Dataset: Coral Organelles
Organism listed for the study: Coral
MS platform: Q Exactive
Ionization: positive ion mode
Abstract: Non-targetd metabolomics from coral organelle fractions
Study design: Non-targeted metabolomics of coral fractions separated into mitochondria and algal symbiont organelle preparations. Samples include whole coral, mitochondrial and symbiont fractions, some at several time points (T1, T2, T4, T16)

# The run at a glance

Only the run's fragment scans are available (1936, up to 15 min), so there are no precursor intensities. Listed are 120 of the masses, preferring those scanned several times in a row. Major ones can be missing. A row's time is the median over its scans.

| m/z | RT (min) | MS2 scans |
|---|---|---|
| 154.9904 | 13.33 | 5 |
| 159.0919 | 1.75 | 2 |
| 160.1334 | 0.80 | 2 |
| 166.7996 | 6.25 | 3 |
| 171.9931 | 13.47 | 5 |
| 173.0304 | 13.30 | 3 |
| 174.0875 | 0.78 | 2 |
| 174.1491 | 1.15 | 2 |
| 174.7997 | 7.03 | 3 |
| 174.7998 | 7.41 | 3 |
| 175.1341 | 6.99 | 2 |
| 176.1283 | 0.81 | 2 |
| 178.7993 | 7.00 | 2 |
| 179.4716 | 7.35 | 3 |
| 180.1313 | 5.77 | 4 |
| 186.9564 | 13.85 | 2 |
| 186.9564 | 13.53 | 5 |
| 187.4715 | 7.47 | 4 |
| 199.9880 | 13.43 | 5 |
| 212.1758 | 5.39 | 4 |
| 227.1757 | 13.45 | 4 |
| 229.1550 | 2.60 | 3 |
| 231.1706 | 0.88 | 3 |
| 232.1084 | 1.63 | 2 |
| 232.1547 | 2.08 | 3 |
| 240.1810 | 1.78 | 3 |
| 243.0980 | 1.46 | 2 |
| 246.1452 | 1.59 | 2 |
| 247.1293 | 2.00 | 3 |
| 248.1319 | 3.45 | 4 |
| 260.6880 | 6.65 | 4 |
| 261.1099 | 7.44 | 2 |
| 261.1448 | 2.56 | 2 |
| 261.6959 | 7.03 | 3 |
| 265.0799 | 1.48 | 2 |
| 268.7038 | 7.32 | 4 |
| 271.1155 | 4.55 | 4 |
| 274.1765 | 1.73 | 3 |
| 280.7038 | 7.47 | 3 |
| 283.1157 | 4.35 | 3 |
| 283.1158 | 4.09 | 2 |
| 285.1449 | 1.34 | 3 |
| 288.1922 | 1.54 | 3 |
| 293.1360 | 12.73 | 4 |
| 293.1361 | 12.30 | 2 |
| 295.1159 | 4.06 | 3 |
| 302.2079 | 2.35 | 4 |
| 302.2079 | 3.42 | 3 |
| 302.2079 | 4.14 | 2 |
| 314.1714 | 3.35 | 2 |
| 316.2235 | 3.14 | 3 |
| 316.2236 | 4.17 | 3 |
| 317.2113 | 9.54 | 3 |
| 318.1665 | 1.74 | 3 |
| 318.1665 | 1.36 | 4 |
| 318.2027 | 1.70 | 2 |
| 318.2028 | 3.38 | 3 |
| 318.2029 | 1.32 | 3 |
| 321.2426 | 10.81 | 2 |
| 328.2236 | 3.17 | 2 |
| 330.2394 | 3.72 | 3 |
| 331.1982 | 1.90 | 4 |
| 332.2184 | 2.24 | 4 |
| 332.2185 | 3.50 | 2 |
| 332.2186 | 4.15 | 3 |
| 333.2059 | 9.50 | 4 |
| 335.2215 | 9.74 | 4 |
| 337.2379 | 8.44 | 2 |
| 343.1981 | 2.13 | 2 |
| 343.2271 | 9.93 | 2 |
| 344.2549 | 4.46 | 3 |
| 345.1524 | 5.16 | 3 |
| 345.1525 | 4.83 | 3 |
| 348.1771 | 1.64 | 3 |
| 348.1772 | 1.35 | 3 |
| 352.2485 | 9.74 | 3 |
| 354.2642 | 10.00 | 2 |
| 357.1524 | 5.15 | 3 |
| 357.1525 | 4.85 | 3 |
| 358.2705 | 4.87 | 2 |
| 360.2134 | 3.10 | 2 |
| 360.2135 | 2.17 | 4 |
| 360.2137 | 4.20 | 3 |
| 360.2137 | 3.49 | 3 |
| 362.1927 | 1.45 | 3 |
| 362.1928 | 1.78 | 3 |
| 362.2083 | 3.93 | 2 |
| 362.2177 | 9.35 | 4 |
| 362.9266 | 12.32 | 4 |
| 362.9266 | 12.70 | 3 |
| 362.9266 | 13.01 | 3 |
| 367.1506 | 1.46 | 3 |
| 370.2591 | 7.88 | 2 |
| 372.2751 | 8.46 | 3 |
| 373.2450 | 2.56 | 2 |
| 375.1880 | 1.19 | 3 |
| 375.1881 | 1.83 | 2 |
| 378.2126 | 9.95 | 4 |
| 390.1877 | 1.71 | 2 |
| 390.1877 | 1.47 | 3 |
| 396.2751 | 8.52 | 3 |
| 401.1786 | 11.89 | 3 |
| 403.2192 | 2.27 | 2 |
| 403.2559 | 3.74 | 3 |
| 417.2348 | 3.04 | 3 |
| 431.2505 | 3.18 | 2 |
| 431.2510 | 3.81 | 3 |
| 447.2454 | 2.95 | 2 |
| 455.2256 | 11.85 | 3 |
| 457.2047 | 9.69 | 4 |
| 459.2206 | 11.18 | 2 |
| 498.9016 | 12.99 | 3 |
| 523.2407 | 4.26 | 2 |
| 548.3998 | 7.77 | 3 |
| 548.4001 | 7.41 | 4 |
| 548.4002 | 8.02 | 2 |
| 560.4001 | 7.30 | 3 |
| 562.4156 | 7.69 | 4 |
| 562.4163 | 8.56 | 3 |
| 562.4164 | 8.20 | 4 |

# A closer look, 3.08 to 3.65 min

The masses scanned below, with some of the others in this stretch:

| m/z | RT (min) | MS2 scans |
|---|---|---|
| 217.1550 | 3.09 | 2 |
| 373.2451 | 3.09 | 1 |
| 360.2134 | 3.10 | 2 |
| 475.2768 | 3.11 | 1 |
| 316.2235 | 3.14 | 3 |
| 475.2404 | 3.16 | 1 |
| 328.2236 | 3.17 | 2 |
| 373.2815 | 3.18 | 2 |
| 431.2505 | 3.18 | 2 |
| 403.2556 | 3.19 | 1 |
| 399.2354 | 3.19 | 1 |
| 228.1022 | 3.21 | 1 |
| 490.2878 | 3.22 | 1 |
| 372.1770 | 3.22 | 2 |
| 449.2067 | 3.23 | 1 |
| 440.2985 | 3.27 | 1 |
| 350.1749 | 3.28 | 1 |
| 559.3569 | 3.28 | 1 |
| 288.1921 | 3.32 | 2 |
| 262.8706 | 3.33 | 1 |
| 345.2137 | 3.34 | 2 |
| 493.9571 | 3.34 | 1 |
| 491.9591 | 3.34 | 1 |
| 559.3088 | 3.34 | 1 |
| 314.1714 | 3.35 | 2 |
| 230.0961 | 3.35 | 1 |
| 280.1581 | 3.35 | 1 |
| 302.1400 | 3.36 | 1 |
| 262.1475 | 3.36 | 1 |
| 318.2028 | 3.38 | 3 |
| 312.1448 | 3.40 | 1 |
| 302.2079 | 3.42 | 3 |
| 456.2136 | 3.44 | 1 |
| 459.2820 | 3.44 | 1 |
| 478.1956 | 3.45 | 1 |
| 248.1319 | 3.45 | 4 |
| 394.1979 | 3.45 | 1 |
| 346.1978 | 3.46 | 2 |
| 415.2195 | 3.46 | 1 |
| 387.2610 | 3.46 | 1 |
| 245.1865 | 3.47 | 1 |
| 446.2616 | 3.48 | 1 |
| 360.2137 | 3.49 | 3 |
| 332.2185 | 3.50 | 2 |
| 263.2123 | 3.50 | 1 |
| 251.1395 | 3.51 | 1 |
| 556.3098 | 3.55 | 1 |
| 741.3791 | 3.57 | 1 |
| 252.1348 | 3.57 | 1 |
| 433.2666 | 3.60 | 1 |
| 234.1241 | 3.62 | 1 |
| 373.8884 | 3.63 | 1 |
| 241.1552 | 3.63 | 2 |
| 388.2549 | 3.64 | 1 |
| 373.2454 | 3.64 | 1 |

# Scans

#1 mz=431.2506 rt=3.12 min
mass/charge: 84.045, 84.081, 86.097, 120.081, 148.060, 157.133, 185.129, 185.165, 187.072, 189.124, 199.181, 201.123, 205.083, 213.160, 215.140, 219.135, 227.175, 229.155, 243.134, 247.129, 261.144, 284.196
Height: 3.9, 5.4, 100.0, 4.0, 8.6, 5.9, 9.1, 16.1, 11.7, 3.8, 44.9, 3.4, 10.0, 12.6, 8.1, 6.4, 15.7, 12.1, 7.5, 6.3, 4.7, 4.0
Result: C19H35N4O7+; most likely C19H34N4O7 as [M+H]+. No structure assigned. Confidence 0.96.
Peaks:
84.081: C5H10N+
86.097: C5H12N+
148.060: C5H10NO4+
157.133: C8H17N2O+
185.129: C9H17N2O2+
185.165: C10H21N2O+
187.072: C7H11N2O4+
199.181: C11H23N2O+
205.083: C7H13N2O5+
213.160: C11H21N2O2+
215.140: C10H19N2O3+
219.135: C9H19N2O4+
227.175: C12H23N2O2+
229.155: C11H21N2O3+
243.134: C11H19N2O4+
247.129: C10H19N2O5+
261.144: C11H21N2O5+

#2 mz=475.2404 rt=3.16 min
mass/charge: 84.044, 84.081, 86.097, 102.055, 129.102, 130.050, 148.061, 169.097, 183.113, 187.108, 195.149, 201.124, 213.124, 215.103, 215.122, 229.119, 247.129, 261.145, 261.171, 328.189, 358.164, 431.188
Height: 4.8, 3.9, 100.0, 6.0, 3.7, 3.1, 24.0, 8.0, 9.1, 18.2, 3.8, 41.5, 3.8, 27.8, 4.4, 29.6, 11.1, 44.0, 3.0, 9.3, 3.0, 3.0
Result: C20H35N4O9+; most likely C20H34N4O9 as [M+H]+. No structure assigned. Confidence 0.98. Likely class: Polypeptides.
Peaks:
84.044: C4H6NO+
86.097: C5H12N+
102.055: C4H8NO2+
148.061: C5H10NO4+
169.097: C8H13N2O2+
183.113: C9H15N2O2+
187.108: C8H15N2O3+
201.124: C9H17N2O3+
215.103: C9H15N2O4+
229.119: C10H17N2O4+
247.129: C10H19N2O5+
261.145: C11H21N2O5+

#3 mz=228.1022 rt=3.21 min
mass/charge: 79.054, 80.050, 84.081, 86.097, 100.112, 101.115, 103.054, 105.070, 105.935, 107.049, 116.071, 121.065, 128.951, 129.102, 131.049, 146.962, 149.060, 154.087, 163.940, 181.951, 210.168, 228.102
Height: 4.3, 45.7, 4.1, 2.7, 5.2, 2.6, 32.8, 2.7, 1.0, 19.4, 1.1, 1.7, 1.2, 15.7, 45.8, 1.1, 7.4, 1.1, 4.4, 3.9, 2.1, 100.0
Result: C14H14NO2+; most likely C14H14NO2 as [M]+. No structure assigned. Confidence 0.95.
Possible structures for C14H14NO2 [M]+ (probability):
22% O=C(O)C(Cc1ccccc1)[n+]1ccccc1 (in silico)
78% something else
Peaks:
79.054: C6H7+
80.050: C5H6N+
103.054: C8H7+
105.070: C8H9+
107.049: C7H7O+
131.049: C9H7O+
149.060: C9H9O2+
228.102: C14H14NO2+ precursor

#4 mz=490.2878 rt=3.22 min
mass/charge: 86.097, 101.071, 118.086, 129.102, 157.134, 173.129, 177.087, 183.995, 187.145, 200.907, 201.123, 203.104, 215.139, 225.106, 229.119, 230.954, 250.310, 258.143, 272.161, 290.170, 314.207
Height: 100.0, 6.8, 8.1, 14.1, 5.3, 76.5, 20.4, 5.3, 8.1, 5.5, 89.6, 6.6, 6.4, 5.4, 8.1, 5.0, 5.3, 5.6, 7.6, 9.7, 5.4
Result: C21H40N5O8+; most likely C21H39N5O8 as [M+H]+. No structure assigned. Confidence 0.98.
Peaks:
86.097: C5H12N+
101.071: C4H9N2O+
118.086: C5H12NO2+
129.102: C6H13N2O+
157.134: C8H17N2O+
173.129: C8H17N2O2+
177.087: C6H13N2O4+
187.145: C9H19N2O2+
201.123: C9H17N2O3+
203.104: C8H15N2O4+
215.139: C10H19N2O3+
229.119: C10H17N2O4+
272.161: C12H22N3O4+
290.170: C12H24N3O5+
314.207: C15H28N3O4+

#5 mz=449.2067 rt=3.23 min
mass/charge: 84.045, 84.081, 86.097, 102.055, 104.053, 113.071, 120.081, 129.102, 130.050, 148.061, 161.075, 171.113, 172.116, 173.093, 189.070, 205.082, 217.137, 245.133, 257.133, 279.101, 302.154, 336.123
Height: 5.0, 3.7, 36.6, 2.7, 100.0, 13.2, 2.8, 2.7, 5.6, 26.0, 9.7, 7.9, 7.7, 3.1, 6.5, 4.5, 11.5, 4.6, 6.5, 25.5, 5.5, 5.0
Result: C18H33N4O7S+; most likely C18H32N4O7S as [M+H]+. No structure assigned. Confidence 0.94.
Possible structures for C18H32N4O7S [M+H]+ (probability):
11% CSCCC(N)C(=O)NC(CC(C)C)C(=O)NC(CC(=O)O)C(=O)NC(C)C(=O)O (in silico)
89% something else
Peaks:
84.045: C4H6NO+
86.097: C5H12N+
104.053: C4H10NS+
113.071: C5H9N2O+
130.050: C5H8NO3+
148.061: C5H10NO4+
161.075: C6H13N2OS+
171.113: C8H15N2O2+
172.116: C9H18NS+
205.082: C7H13N2O5+
217.137: C10H21N2OS+
245.133: C11H21N2O2S+
257.133: C12H21N2O2S+
279.101: C10H19N2O5S+
302.154: C13H24N3O3S+
336.123: C12H22N3O6S+

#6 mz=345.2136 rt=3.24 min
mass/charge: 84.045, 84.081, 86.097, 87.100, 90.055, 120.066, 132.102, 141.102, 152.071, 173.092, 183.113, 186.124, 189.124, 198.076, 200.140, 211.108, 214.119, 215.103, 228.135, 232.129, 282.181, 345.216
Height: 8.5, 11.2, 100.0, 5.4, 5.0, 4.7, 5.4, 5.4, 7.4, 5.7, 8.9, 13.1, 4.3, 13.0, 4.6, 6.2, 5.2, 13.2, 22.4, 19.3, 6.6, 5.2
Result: Tentatively Ile-Asn-Val, CCC(C)C(N)C(=O)NC(CC(N)=O)C(=O)NC(C(=O)O)C(C)C or a related isomer (C15H28N4O5, [M+H]+). Confidence 0.52.
Possible structures for C15H28N4O5 [M+H]+ (probability):
38% Ile-Asn-Val, CCC(C)C(N)C(=O)NC(CC(N)=O)C(=O)NC(C(=O)O)C(C)C
7% Leu-Asn-Val, CC(C)CC(N)C(=O)NC(CC(N)=O)C(=O)NC(C(=O)O)C(C)C
55% something else
Peaks:
84.045: C4H6NO+
84.081: C5H10N+
86.097: C5H12N+
90.055: C3H8NO2+
120.066: C4H10NO3+
132.102: C6H14NO2+
141.102: C7H13N2O+
152.071: C8H10NO2+
173.092: C7H13N2O3+
183.113: C9H15N2O2+
186.124: C8H16N3O2+
189.124: C8H17N2O3+
198.076: C9H12NO4+
200.140: C9H18N3O2+
211.108: C10H15N2O3+
214.119: C9H16N3O3+
215.103: C9H15N2O4+
228.135: C10H18N3O3+
232.129: C9H18N3O4+
282.181: C14H24N3O3+
345.216: C15H29N4O5+ precursor

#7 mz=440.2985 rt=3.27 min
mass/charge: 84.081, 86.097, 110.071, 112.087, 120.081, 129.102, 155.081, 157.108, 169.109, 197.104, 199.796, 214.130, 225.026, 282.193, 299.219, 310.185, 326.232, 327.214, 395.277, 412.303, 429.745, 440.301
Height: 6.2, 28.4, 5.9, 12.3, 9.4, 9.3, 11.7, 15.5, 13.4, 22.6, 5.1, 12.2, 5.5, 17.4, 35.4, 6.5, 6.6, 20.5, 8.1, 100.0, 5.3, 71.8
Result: Neutral losses: CO to 412.303. Low-mass fragments fit 157.108 C6H13N4O+, 155.081 C7H11N2O2+, 120.081 C8H10N+, 112.087 C5H10N3+, 110.071 C5H8N3+, 86.097 C5H12N+, 84.081 C5H10N+.

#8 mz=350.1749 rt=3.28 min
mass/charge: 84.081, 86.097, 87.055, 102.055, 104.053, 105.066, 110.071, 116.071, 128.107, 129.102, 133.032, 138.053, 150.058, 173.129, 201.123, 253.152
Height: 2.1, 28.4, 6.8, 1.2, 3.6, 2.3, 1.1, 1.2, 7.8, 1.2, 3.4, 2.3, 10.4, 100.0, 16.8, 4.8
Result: C14H28N3O5S+; most likely C14H27N3O5S as [M+H]+. No structure assigned. Confidence 0.96. Likely class: Carboxylic acids and derivatives.
Peaks:
86.097: C5H12N+
87.055: C3H7N2O+
128.107: C7H14NO+
150.058: C5H12NO2S+
173.129: C8H17N2O2+
201.123: C9H17N2O3+

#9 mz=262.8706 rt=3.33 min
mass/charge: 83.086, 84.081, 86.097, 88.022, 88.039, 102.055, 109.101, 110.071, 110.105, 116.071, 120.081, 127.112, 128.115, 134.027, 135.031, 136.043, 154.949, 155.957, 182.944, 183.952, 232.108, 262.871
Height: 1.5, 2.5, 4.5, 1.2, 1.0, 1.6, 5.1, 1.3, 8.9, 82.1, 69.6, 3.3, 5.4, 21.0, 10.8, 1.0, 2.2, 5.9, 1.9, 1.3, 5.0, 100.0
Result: Unassigned.

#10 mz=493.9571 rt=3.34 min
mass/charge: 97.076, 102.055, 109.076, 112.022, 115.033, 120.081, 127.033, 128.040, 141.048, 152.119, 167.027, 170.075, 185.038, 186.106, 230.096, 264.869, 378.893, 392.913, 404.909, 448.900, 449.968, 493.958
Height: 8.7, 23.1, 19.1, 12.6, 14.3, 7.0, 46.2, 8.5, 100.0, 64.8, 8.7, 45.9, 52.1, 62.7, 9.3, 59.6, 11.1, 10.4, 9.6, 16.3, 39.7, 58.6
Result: Neutral losses: CO2 to 449.968, C2H7N to 448.900. Low-mass fragments fit 152.119 C8H14N3+, 120.081 C8H10N+, 109.076 C6H9N2+, 102.055 C4H8NO2+, 97.076 C5H9N2+.

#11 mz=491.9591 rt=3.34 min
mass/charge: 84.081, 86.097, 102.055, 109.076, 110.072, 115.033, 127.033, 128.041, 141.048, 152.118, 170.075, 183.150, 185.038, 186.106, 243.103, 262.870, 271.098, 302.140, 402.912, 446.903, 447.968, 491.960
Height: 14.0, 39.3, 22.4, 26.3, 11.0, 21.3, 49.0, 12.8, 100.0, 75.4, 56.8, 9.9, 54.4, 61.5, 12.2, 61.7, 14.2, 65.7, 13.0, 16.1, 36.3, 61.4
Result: Neutral losses: CO2 to 447.968. Low-mass fragments fit 152.118 C8H14N3+, 110.072 C5H8N3+, 109.076 C6H9N2+, 102.055 C4H8NO2+, 86.097 C5H12N+, 84.081 C5H10N+.

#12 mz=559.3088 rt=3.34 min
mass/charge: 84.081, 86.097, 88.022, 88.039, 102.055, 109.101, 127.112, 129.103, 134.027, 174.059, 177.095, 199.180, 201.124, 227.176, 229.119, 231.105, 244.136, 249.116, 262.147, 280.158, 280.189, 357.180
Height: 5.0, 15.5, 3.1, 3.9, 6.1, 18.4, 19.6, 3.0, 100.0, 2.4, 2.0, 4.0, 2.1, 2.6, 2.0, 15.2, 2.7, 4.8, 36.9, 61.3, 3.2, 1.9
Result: Best ion formula, uncertain: C24H43N6O9+. This spectrum alone may not be enough to confirm it. Confidence 0.69.
Peaks:
84.081: C5H10N+
86.097: C5H12N+
102.055: C4H8NO2+
109.101: C8H13+
127.112: C8H15O+
199.180: C11H23N2O+
262.147: C18H18N2+•
280.158: C18H20N2O+•

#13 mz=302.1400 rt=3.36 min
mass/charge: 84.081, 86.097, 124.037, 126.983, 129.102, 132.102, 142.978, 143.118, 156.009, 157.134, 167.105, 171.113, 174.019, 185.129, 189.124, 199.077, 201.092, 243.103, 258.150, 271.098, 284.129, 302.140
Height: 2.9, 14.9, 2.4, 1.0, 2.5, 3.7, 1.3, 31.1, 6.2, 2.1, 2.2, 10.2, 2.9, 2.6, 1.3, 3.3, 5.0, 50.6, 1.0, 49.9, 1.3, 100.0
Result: C12H25NNaO4S+; most likely C12H25NO4S as [M+Na]+. No structure assigned. This ion alone may not settle the call. Confidence 0.78.
Peaks:
84.081: C5H10N+
86.097: C5H12N+
124.037: C4H7NNaO2+
132.102: C6H14NO2+
156.009: C4H7NNaO2S+
167.105: C8H16NaO2+
174.019: C4H9NNaO3S+
199.077: C8H16NaO2S+
201.092: C8H18NaO2S+
243.103: C10H20NaO3S+
271.098: C11H20NaO4S+
302.140: C12H25NNaO4S+ precursor

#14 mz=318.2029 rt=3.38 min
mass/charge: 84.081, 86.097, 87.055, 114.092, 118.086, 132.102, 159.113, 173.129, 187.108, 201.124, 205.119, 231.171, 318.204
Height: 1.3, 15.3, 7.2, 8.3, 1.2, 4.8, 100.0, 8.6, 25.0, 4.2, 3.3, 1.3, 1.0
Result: C14H28N3O5+; most likely C14H27N3O5 as [M+H]+. No structure assigned. Confidence 0.98. Likely class: Carboxylic acids and derivatives.
Possible structures for C14H27N3O5 [M+H]+ (probability):
25% Ser-Val-Leu, CC(C)CC(NC(=O)C(NC(=O)C(N)CO)C(C)C)C(=O)O
12% Ser-Val-Ile, CCC(C)C(NC(=O)C(NC(=O)C(N)CO)C(C)C)C(=O)O
63% something else
Peaks:
86.097: C5H12N+
87.055: C3H7N2O+
114.092: C6H12NO+
132.102: C6H14NO2+
159.113: C7H15N2O2+
173.129: C8H17N2O2+
187.108: C8H15N2O3+
201.124: C9H17N2O3+
318.204: C14H28N3O5+ precursor

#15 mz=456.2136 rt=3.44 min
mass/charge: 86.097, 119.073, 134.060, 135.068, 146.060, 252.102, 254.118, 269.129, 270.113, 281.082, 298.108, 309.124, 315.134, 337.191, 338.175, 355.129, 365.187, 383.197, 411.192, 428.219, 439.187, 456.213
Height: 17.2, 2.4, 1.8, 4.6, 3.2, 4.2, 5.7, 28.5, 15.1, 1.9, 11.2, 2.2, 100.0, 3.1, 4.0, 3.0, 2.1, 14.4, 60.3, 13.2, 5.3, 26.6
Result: Tentatively Renieramide, CC(C)CC1NC(=O)C(N)Cc2ccc(O)c(c2)Oc2ccc(cc2)CC(C(=O)O)NC1=O or a related isomer (C24H29N3O6, [M+H]+). Confidence 0.52.
Peaks:
86.097: C5H12N+
252.102: C16H14NO2+
254.118: C16H16NO2+
269.129: C16H17N2O2+
270.113: C16H16NO3+
298.108: C17H16NO4+
315.134: C17H19N2O4+
383.197: C22H27N2O4+
411.192: C23H27N2O5+
428.219: C23H30N3O5+
439.187: C24H27N2O6+
456.213: C24H30N3O6+ precursor

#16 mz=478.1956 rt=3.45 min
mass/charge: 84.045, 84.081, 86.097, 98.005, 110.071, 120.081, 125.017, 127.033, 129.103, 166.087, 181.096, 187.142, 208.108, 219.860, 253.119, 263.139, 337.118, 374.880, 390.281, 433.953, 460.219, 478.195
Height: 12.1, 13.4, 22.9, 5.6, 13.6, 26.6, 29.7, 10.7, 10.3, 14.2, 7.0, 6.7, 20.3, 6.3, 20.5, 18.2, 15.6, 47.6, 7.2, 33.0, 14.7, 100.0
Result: Elutes with scan 15, and the two masses fit one molecule, C24H29N3O6, as [M+H]+ there and [M+Na]+ here. So this ion is probably C24H29N3NaO6+.
Peaks:
84.045: C4H6NO+
84.081: C5H10N+
86.097: C5H12N+
110.071: C5H8N3+
120.081: C8H10N+
129.103: C6H13N2O+
166.087: C9H12NO2+
181.096: C9H13N2O2+
208.108: C10H14N3O2+
253.119: C12H17N2O4+
263.139: C14H19N2O3+
337.118: C19H17N2O4+
478.195: C24H29N3NaO6+ precursor

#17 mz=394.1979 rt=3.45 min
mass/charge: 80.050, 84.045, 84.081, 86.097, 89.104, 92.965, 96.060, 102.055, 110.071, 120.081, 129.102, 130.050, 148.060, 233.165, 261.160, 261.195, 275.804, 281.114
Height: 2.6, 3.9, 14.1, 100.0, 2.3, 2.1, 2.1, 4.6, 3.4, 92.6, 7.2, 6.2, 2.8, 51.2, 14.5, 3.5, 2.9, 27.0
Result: Tentatively Ile-Phe-Asp, CCC(C)C(N)C(=O)NC(Cc1ccccc1)C(=O)NC(CC(=O)O)C(=O)O or a related isomer (C19H27N3O6, [M+H]+). Confidence 0.51.
Peaks:
84.081: C5H10N+
86.097: C5H12N+
102.055: C4H8NO2+
120.081: C8H10N+
129.102: C6H13N2O+
130.050: C5H8NO3+
233.165: C14H21N2O+
261.160: C15H21N2O2+
281.114: C13H17N2O5+

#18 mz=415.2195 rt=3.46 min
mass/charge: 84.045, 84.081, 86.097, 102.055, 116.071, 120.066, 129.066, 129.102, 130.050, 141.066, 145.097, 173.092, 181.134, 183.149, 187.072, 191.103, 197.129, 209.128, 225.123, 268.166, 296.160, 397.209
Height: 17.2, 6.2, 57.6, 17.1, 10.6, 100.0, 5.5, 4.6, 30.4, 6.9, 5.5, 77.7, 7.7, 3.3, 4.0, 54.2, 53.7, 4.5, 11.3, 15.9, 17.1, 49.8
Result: C18H31N4O7+; most likely C18H30N4O7 as [M+H]+. No structure assigned. Confidence 0.89.
Peaks:
84.045: C4H6NO+
84.081: C5H10N+
86.097: C5H12N+
102.055: C4H8NO2+
116.071: C5H10NO2+
120.066: C4H10NO3+
129.066: C5H9N2O2+
129.102: C6H13N2O+
130.050: C5H8NO3+
141.066: C6H9N2O2+
145.097: C6H13N2O2+
173.092: C7H13N2O3+
181.134: C10H17N2O+
187.072: C7H11N2O4+
191.103: C7H15N2O4+
197.129: C10H17N2O2+
209.128: C11H17N2O2+
225.123: C11H17N2O3+
268.166: C13H22N3O3+
296.160: C14H22N3O4+
397.209: C18H29N4O6+

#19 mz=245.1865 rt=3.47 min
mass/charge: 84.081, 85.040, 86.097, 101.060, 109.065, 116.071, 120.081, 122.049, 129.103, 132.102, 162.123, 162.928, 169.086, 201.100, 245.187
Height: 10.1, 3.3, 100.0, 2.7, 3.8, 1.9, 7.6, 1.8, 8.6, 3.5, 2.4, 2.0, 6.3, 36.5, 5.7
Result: Tentatively Leucylleucine, CC(C)CC(N)C(=O)NC(CC(C)C)C(=O)O or a related isomer (C12H24N2O3, [M+H]+). Confidence 0.65.
Possible structures for C12H24N2O3 [M+H]+ (probability):
11% Leucylleucine, CC(C)CC(N)C(=O)NC(CC(C)C)C(=O)O
6% Isoleucylisoleucine, CCC(C)C(N)C(=O)NC(C(=O)O)C(C)CC
6% H-Leu-Ile-OH, CCC(C)C(NC(=O)C(N)CC(C)C)C(=O)O
3% H-Ile-Leu-OH, CCC(C)C(N)C(=O)NC(CC(C)C)C(=O)O
74% something else
Peaks:
84.081: C5H10N+
86.097: C5H12N+
120.081: C8H10N+
129.103: C6H13N2O+
245.187: C12H25N2O3+ precursor

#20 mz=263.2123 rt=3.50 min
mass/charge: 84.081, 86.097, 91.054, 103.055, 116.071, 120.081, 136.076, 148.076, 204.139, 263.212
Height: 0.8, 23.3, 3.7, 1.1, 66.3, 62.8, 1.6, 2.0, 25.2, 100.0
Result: Neutral losses: C3H9N to 204.139. Low-mass fragments fit 120.081 C8H10N+, 91.054 C7H7+, 86.097 C5H12N+.

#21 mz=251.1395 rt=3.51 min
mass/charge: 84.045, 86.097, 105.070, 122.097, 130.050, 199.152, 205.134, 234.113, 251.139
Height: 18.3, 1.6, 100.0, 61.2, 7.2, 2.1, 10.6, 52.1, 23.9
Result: C13H19N2O3+; most likely C13H18N2O3 as [M+H]+. No structure assigned. Confidence 0.99.
Possible structures for C13H18N2O3 [M+H]+ (probability):
23% 2-amino-5-oxo-5-(2-phenylethylamino)pentanoic acid, NC(CCC(=O)NCCc1ccccc1)C(=O)O (in silico)
77% something else
Peaks:
84.045: C4H6NO+
105.070: C8H9+
122.097: C8H12N+
130.050: C5H8NO3+
205.134: C12H17N2O+
234.113: C13H16NO3+
251.139: C13H19N2O3+ precursor

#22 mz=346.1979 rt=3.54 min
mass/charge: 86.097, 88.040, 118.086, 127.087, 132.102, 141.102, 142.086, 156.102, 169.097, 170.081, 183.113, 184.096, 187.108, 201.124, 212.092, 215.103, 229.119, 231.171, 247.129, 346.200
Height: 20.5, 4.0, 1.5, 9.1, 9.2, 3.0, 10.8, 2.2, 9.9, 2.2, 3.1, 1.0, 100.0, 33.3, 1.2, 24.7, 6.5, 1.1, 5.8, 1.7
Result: C15H28N3O6+; most likely C15H27N3O6 as [M+H]+. No structure assigned. Confidence 1.00.
Possible structures for C15H27N3O6 [M+H]+ (probability):
6% Val-Asp-Ile, CCC(C)C(NC(=O)C(CC(=O)O)NC(=O)C(N)C(C)C)C(=O)O
4% Asp-Val-Ile, CCC(C)C(NC(=O)C(NC(=O)C(N)CC(=O)O)C(C)C)C(=O)O
4% Leu-Asp-Val, CC(C)CC(N)C(=O)NC(CC(=O)O)C(=O)NC(C(=O)O)C(C)C
3% Val-Asp-Leu, CC(C)CC(NC(=O)C(CC(=O)O)NC(=O)C(N)C(C)C)C(=O)O
3% Asp-Val-Leu, CC(C)CC(NC(=O)C(NC(=O)C(N)CC(=O)O)C(C)C)C(=O)O
80% something else
Peaks:
86.097: C5H12N+
88.040: C3H6NO2+
127.087: C6H11N2O+
132.102: C6H14NO2+
142.086: C7H12NO2+
169.097: C8H13N2O2+
187.108: C8H15N2O3+
201.124: C9H17N2O3+
215.103: C9H15N2O4+
229.119: C10H17N2O4+
247.129: C10H19N2O5+
346.200: C15H28N3O6+ precursor

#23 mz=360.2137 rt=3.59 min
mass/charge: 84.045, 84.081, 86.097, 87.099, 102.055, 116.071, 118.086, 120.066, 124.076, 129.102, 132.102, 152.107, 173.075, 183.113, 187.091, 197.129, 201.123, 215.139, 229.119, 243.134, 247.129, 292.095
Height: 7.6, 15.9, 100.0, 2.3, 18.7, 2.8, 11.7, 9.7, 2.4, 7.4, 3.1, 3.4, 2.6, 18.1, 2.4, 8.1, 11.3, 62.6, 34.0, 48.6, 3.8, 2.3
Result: Tentatively Ile-Glu-Val, CCC(C)C(N)C(=O)NC(CCC(=O)O)C(=O)NC(C(=O)O)C(C)C or a related isomer (C16H29N3O6, [M+H]+). Confidence 0.52.
Possible structures for C16H29N3O6 [M+H]+ (probability):
43% Ile-Glu-Val, CCC(C)C(N)C(=O)NC(CCC(=O)O)C(=O)NC(C(=O)O)C(C)C
9% Leu-Glu-Val, CC(C)CC(N)C(=O)NC(CCC(=O)O)C(=O)NC(C(=O)O)C(C)C
48% something else
Peaks:
84.045: C4H6NO+
84.081: C5H10N+
86.097: C5H12N+
102.055: C4H8NO2+
118.086: C5H12NO2+
120.066: C4H10NO3+
129.102: C6H13N2O+
183.113: C9H15N2O2+
197.129: C10H17N2O2+
201.123: C9H17N2O3+
215.139: C10H19N2O3+
229.119: C10H17N2O4+
243.134: C11H19N2O4+

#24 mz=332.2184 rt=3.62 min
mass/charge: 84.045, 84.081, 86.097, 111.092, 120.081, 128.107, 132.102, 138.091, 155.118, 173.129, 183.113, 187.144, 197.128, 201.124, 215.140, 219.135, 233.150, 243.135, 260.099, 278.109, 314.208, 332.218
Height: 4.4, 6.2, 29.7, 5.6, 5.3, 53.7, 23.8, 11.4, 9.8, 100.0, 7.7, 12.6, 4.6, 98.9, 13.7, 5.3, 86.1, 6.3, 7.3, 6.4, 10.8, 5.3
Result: C15H30N3O5+; most likely C15H29N3O5 as [M+H]+. No structure assigned. Confidence 1.00.
Possible structures for C15H29N3O5 [M+H]+ (probability):
8% Val-Thr-Ile, CCC(C)C(NC(=O)C(NC(=O)C(N)C(C)C)C(C)O)C(=O)O
6% Val-Thr-Leu, CC(C)CC(NC(=O)C(NC(=O)C(N)C(C)C)C(C)O)C(=O)O
86% something else
Peaks:
84.045: C4H6NO+
84.081: C5H10N+
86.097: C5H12N+
111.092: C6H11N2+
120.081: C8H10N+
128.107: C7H14NO+
132.102: C6H14NO2+
138.091: C8H12NO+
155.118: C8H15N2O+
173.129: C8H17N2O2+
183.113: C9H15N2O2+
187.144: C9H19N2O2+
197.128: C10H17N2O2+
201.124: C9H17N2O3+
215.140: C10H19N2O3+
219.135: C9H19N2O4+
233.150: C10H21N2O4+
243.135: C11H19N2O4+
314.208: C15H28N3O4+
332.218: C15H30N3O5+ precursor

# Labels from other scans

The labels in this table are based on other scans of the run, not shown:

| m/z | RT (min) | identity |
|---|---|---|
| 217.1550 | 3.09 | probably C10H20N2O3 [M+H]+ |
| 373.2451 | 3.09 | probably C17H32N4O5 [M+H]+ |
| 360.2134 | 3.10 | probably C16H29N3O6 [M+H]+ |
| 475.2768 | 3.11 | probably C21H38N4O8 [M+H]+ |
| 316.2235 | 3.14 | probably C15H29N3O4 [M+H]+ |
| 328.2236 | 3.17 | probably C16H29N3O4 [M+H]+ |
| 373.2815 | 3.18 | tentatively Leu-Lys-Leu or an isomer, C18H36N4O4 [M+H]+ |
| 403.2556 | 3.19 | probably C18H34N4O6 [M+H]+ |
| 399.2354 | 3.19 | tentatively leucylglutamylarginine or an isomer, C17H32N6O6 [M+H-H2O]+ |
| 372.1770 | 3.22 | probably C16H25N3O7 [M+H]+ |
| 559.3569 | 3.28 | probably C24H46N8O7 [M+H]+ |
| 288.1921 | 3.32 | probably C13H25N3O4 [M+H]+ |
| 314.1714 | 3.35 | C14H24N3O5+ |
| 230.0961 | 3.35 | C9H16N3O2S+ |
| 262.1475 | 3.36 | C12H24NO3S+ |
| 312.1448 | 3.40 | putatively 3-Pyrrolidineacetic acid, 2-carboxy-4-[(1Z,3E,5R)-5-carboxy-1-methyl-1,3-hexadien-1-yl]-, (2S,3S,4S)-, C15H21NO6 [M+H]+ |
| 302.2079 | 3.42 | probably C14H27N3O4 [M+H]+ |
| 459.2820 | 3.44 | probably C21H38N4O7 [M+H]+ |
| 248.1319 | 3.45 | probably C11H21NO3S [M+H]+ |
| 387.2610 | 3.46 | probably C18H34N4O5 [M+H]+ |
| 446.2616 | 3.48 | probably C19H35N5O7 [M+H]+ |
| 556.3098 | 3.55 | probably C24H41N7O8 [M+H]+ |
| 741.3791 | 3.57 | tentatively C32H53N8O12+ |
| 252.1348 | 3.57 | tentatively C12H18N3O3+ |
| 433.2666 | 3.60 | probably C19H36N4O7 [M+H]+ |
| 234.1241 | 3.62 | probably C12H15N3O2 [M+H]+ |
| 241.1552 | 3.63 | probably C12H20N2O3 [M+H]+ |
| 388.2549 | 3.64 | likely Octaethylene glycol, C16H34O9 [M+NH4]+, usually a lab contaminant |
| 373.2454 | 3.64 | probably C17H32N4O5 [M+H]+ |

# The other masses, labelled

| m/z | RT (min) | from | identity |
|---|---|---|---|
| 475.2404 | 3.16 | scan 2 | probably C20H34N4O9 [M+H]+ |
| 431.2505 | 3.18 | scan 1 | probably C19H34N4O7 [M+H]+ |
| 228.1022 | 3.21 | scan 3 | probably C14H14NO2 [M]+ |
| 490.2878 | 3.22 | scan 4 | probably C21H39N5O8 [M+H]+ |
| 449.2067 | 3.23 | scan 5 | probably C18H32N4O7S [M+H]+ |
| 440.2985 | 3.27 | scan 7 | unlabelled |
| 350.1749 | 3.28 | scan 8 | probably C14H27N3O5S [M+H]+ |
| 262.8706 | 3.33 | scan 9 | unlabelled |
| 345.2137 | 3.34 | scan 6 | tentatively Ile-Asn-Val or an isomer, C15H28N4O5 [M+H]+ |
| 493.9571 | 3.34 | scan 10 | unlabelled |
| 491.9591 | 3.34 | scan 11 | unlabelled |
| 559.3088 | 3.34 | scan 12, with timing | tentatively C24H43N6O9+, though it may just be [2M+H]+ of the molecule that gives 302.1400 (C12H25NO4S) |
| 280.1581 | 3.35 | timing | probably [M+H]+ of the molecule that gives 302.1400 (C12H25NO4S) |
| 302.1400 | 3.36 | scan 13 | probably C12H25NO4S [M+Na]+ |
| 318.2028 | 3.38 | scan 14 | probably C14H27N3O5 [M+H]+ |
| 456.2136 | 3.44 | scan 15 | tentatively Renieramide or an isomer, C24H29N3O6 [M+H]+ |
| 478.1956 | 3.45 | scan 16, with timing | probably [M+Na]+ of the molecule that gives 456.2136 (tentatively Renieramide or an isomer) |
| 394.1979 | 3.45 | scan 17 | tentatively Ile-Phe-Asp or an isomer, C19H27N3O6 [M+H]+ |
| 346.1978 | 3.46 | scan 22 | probably C15H27N3O6 [M+H]+ |
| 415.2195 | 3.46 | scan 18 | probably C18H30N4O7 [M+H]+ |
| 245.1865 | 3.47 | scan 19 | tentatively Leucylleucine or an isomer, C12H24N2O3 [M+H]+ |
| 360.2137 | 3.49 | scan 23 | tentatively Ile-Glu-Val or an isomer, C16H29N3O6 [M+H]+ |
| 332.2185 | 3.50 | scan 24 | probably C15H29N3O5 [M+H]+ |
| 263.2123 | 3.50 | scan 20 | unlabelled |
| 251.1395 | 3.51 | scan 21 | probably C13H18N2O3 [M+H]+ |
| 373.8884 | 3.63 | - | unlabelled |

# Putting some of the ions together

- At 3.36 min, 2 masses probably come from one molecule, C12H25NO4S: 302.1400 [M+Na]+ and 280.1581 [M+H]+.
- At 3.44 min, 2 masses probably come from one molecule, tentatively Renieramide or an isomer (C24H29N3O6): 456.2136 [M+H]+ and 478.1956 [M+Na]+.